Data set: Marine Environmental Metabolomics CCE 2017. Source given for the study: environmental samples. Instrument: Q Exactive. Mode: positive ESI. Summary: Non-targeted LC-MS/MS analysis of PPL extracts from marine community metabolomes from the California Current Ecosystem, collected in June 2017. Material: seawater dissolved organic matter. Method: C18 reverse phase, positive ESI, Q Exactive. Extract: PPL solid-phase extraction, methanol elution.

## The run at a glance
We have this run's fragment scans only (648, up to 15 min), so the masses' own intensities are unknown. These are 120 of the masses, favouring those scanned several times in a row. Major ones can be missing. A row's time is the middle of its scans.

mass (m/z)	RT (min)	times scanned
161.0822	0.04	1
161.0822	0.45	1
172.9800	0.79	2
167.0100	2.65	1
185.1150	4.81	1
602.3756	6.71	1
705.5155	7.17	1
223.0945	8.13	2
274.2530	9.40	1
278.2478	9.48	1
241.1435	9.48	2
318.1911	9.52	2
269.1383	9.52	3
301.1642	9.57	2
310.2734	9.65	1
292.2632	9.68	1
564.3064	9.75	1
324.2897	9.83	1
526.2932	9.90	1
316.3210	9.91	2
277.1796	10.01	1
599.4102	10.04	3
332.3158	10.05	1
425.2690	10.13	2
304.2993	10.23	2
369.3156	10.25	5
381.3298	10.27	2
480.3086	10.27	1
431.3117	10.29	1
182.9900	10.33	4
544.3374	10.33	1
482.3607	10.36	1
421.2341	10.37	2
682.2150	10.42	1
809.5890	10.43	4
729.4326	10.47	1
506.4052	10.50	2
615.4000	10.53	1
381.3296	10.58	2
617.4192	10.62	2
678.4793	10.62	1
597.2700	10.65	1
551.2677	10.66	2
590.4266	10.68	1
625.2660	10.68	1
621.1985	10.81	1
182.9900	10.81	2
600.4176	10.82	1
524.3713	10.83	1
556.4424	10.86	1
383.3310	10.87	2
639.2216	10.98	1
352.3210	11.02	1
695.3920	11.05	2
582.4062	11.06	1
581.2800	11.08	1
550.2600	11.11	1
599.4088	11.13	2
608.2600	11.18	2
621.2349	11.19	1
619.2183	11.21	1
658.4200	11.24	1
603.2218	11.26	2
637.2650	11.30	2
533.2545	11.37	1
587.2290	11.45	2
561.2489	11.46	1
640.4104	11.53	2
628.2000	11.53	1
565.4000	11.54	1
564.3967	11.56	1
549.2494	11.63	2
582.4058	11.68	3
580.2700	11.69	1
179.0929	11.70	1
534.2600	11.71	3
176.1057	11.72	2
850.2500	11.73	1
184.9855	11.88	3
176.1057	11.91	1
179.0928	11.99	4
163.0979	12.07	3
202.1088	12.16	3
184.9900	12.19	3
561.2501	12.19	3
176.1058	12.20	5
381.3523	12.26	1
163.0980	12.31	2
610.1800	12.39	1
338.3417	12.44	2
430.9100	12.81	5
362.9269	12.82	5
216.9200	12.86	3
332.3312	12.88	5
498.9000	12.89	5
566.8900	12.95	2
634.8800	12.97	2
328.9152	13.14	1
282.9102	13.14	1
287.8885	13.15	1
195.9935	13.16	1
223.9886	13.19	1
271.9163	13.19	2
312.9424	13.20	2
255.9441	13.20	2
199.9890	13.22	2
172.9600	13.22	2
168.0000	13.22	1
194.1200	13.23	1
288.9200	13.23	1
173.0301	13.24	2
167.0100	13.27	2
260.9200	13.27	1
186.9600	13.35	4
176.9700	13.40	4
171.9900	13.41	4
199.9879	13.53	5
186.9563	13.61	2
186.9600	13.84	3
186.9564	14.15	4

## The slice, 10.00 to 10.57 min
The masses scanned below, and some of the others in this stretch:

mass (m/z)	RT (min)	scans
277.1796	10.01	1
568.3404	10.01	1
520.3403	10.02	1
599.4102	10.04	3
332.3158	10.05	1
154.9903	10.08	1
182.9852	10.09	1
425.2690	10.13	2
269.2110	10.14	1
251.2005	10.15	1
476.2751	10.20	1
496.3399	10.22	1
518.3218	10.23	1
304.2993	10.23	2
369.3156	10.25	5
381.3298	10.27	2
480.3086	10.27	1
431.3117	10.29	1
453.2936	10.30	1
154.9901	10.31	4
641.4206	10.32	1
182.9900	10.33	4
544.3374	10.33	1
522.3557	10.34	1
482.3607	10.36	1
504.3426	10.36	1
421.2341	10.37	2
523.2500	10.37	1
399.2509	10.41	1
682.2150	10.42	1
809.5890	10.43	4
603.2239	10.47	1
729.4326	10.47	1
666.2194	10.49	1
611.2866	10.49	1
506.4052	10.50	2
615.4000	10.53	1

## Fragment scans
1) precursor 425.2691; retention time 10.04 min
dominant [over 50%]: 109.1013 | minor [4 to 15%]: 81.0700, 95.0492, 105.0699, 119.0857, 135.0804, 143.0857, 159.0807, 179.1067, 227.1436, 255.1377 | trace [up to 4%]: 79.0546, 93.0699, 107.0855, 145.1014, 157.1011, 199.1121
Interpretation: [M+H]+ of C27H36O4; a weak lead is Apo-10a(2)-fucoxanthinal, CC(C=CC=O)=CC=CC=C(C)C=CC=C(C)C(=O)CC12OC1(C)CC(O)CC2(C)C or something close to it. (p = 0.51). Class: Prenol lipids.
Structure candidates for C27H36O4 [M+H]+, most likely first: Apo-10a(2)-fucoxanthinal, CC(C=CC=O)=CC=CC=C(C)C=CC=C(C)C(=O)CC12OC1(C)CC(O)CC2(C)C: 40% | CC(C=CC=O)=CC=CC=C(C)C=CC=C(C)C(=O)CC(=O)C1(C)CC(O)CC1(C)C (in silico): 5% | something else: 55%
Fragment ions: 81.0700 C6H9+ | 95.0492 C6H7O+ | 105.0699 C8H9+ | 109.1013 C8H13+ | 119.0857 C9H11+ | 135.0804 C9H11O+ | 143.0857 C11H11+ | 159.0807 C11H11O+ | 179.1067 C11H15O2+ | 227.1436 C16H19O+ (loss of C11H18O3) | 255.1377 C17H19O2+ (loss of C10H18O2)

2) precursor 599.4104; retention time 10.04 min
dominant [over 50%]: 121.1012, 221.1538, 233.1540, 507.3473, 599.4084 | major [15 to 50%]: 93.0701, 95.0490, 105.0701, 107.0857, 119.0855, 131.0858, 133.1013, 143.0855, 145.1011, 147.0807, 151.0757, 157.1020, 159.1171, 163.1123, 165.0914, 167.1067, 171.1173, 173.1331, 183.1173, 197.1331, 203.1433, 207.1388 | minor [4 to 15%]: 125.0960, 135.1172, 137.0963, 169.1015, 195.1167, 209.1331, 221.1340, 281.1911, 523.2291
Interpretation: Ion formula probably C40H55O4+. (p = 0.79).
Fragment ions: 93.0701 C7H9+ | 95.0490 C6H7O+ | 105.0701 C8H9+ | 107.0857 C8H11+ | 119.0855 C9H11+ | 121.1012 C9H13+ | 125.0960 C8H13O+ | 131.0858 C10H11+ | 133.1013 C10H13+ | 135.1172 C10H15+ | 137.0963 C9H13O+ | 143.0855 C11H11+ | 145.1011 C11H13+ | 147.0807 C10H11O+ | 151.0757 C9H11O2+ | 157.1020 C12H13+ | 159.1171 C12H15+ | 163.1123 C11H15O+ | 165.0914 C10H13O2+ | 167.1067 C10H15O2+ | 169.1015 C13H13+ | 171.1173 C13H15+ | 173.1331 C13H17+ | 183.1173 C14H15+ | 195.1167 C15H15+ | 197.1331 C15H17+ | 203.1433 C14H19O+ | 207.1388 C13H19O2+ | 209.1331 C16H17+ | 221.1538 C14H21O2+ | 233.1540 C15H21O2+ | 281.1911 C20H25O+ | 507.3473 C33H47O4+ (loss of C7H8) | 599.4084 C40H55O4+ (precursor)

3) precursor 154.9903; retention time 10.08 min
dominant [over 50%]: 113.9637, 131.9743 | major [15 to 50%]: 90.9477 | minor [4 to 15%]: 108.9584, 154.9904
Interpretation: Reads as inorganic or metal-containing ion. (p = 0.80)

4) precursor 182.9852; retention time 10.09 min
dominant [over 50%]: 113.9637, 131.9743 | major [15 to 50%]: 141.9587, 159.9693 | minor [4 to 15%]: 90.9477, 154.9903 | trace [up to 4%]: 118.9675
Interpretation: Reads as inorganic or metal-containing ion. (p = 0.80)

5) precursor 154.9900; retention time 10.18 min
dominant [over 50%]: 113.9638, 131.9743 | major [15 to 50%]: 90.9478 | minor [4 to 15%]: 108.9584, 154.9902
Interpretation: Reads as inorganic or metal-containing ion. (p = 0.80)

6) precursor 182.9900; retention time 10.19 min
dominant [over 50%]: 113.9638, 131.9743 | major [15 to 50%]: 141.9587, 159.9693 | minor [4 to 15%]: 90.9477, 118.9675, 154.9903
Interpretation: Reads as inorganic or metal-containing ion. (p = 0.80)

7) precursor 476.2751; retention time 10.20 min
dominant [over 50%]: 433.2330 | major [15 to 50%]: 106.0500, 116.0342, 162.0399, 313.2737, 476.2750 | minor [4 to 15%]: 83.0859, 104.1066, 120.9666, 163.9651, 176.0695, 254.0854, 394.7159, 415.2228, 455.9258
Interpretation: Likely the lipid LPE 16:0 (C21H44NO7P, [M+Na]+). (p = 0.73).
Fragment ions: 83.0859 C6H11+ | 104.1066 C5H14NO+ | 106.0500 C3H8NO3+ | 116.0342 C4H6NO3+ | 313.2737 C19H37O3+ (loss of C2H7NNaO4P) | 415.2228 C19H37NaO6P+ (loss of C2H7NO) | 433.2330 C19H39NaO7P+ (loss of C2H5N) | 476.2750 C21H44NNaO7P+ (precursor)

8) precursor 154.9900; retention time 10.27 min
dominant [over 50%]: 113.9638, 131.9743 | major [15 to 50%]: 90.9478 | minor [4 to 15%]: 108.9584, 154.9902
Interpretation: Reads as inorganic or metal-containing ion. (p = 0.80)

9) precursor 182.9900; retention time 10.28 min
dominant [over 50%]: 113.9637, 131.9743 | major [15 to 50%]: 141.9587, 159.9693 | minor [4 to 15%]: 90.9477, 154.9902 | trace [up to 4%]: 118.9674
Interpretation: Reads as inorganic or metal-containing ion. (p = 0.80)

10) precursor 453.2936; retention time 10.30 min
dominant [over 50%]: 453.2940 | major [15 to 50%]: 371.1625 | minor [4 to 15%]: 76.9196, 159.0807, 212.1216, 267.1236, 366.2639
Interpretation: Composition C22H42N2NaO6+; not identified further. A better scan would help confirm this.

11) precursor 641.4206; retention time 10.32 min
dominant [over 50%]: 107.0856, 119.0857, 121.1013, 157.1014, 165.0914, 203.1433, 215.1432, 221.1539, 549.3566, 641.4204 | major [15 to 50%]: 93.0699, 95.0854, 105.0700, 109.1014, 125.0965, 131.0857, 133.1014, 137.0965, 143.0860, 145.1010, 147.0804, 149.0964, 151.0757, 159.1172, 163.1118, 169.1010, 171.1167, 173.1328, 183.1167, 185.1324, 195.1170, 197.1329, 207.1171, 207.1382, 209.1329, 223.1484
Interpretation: Composition C42H57O5+; not identified further. (p = 0.95). Class: Prenol lipids.
Structure candidates for C42H58O6 [M+H-H2O]+, most likely first: Fucoxanthin, CC(=O)OC1CC(C)(C)C(=C=CC(C)=CC=CC(C)=CC=CC=C(C)C=CC=C(C)C(=O)CC23OC2(C)CC(O)CC3(C)C)C(C)(O)C1: 23% | something else: 77%
Fragment ions: 93.0699 C7H9+ | 95.0854 C7H11+ | 105.0700 C8H9+ | 107.0856 C8H11+ | 109.1014 C8H13+ | 119.0857 C9H11+ | 121.1013 C9H13+ | 125.0965 C8H13O+ | 131.0857 C10H11+ | 133.1014 C10H13+ | 137.0965 C9H13O+ | 143.0860 C11H11+ | 145.1010 C11H13+ | 147.0804 C10H11O+ | 149.0964 C10H13O+ | 151.0757 C9H11O2+ | 157.1014 C12H13+ | 159.1172 C12H15+ | 163.1118 C11H15O+ | 165.0914 C10H13O2+ | 169.1010 C13H13+ | 171.1167 C13H15+ | 173.1328 C13H17+ | 183.1167 C14H15+ | 185.1324 C14H17+ | 195.1170 C15H15+ | 197.1329 C15H17+ | 203.1433 C14H19O+ | 207.1171 C16H15+ | 207.1382 C13H19O2+ | 209.1329 C16H17+ | 215.1432 C15H19O+ | 221.1539 C14H21O2+ | 223.1484 C17H19+ | 549.3566 C35H49O5+ (loss of C7H8) | 641.4204 C42H57O5+ (precursor)

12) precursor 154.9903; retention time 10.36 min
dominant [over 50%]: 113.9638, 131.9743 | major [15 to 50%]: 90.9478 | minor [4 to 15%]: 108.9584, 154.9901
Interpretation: Reads as inorganic or metal-containing ion. (p = 0.80)

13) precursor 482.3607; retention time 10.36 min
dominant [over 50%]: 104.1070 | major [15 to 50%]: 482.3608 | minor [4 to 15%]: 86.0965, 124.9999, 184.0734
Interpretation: Likely the lipid LPC O-16:0 (C24H52NO6P, [M+H]+). (p = 0.84).
Fragment ions: 86.0965 C5H12N+ | 104.1070 C5H14NO+ | 124.9999 C2H6O4P+ | 184.0734 C5H15NO4P+ | 482.3608 C24H53NO6P+ (precursor)

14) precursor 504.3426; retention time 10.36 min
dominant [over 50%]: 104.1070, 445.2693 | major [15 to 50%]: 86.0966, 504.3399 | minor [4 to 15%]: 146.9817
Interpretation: Elutes with scan 13, and together they fit one molecule, C24H52NO6P, as [M+H]+ there and [M+Na]+ here. A weak lead: LPC O-16:0, C24H52NO6P, [M+Na]+. (p = 0.64).
Fragment ions: 86.0966 C5H12N+ | 104.1070 C5H14NO+ | 146.9817 C2H5NaO4P+ | 445.2693 C21H43NaO6P+ (loss of C3H9N) | 504.3399 C24H52NNaO6P+ (precursor)

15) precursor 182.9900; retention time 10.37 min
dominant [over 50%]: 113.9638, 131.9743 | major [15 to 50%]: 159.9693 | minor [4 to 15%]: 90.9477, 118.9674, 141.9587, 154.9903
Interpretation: Reads as inorganic or metal-containing ion. (p = 0.80)

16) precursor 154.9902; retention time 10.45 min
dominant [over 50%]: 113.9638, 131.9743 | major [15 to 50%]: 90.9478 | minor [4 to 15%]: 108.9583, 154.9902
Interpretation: Reads as inorganic or metal-containing ion. (p = 0.80)

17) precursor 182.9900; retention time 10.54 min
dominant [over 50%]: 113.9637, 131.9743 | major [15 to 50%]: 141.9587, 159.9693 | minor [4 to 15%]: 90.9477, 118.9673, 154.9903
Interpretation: Reads as inorganic or metal-containing ion. (p = 0.80)

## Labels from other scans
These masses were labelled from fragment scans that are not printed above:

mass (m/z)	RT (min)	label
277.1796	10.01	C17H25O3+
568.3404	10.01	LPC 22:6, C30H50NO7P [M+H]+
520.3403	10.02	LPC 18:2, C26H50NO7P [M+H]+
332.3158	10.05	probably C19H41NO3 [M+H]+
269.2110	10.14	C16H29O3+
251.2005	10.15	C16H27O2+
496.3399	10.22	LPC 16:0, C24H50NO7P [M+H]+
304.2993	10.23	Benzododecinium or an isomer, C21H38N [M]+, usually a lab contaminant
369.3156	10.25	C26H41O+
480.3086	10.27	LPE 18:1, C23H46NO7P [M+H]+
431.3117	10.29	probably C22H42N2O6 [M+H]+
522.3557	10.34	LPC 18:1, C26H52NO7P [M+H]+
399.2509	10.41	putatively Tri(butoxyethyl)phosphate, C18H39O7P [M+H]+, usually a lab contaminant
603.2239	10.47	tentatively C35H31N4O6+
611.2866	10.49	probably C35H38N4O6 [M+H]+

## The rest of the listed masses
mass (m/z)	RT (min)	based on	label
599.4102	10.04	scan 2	tentatively C40H55O4+
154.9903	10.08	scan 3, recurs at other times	probably an inorganic or metal-containing ion (perhaps background, or a peak's tail)
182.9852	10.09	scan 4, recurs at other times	probably an inorganic or metal-containing ion (perhaps background, or a peak's tail)
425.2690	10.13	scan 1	tentatively Apo-10a(2)-fucoxanthinal or an isomer, C27H36O4 [M+H]+
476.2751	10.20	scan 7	likely LPE 16:0, C21H44NO7P [M+Na]+
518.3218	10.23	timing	probably [M+Na]+ of the molecule that gives 496.3399 (LPC 16:0)
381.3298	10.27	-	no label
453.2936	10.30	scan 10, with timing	probably [M+Na]+ of the molecule that gives 431.3117 (C22H42N2O6)
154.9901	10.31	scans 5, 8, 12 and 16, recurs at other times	probably an inorganic or metal-containing ion (perhaps background, or a peak's tail)
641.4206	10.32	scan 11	C42H57O5+
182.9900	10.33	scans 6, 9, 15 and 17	probably an inorganic or metal-containing ion
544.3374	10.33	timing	probably [M+Na]+ of the molecule that gives 522.3557 (LPC 18:1)
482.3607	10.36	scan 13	likely LPC O-16:0, C24H52NO6P [M+H]+
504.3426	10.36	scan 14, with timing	probably [M+Na]+ of the molecule that gives 482.3607 (likely LPC O-16:0)
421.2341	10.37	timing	probably [M+Na]+ of the molecule that gives 399.2509 (putatively Tri(butoxyethyl)phosphate), usually a lab contaminant
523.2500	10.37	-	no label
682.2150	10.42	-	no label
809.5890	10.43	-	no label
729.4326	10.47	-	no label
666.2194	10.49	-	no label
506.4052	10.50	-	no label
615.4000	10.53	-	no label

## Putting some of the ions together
- At 10.22 min, 2 masses probably come from one molecule, LPC 16:0 (C24H50NO7P): 496.3399 [M+H]+ and 518.3218 [M+Na]+.
- At 10.29 min, 2 masses probably come from one molecule, C22H42N2O6: 431.3117 [M+H]+ and 453.2936 [M+Na]+.
- At 10.34 min, 2 masses probably come from one molecule, LPC 18:1 (C26H52NO7P): 522.3557 [M+H]+ and 544.3374 [M+Na]+.
- At 10.36 min, 2 masses probably come from one molecule, likely LPC O-16:0 (C24H52NO6P): 482.3607 [M+H]+ and 504.3426 [M+Na]+.
- At 10.41 min, 2 masses probably come from one molecule, putatively Tri(butoxyethyl)phosphate (C18H39O7P), usually a lab contaminant: 399.2509 [M+H]+ and 421.2341 [M+Na]+.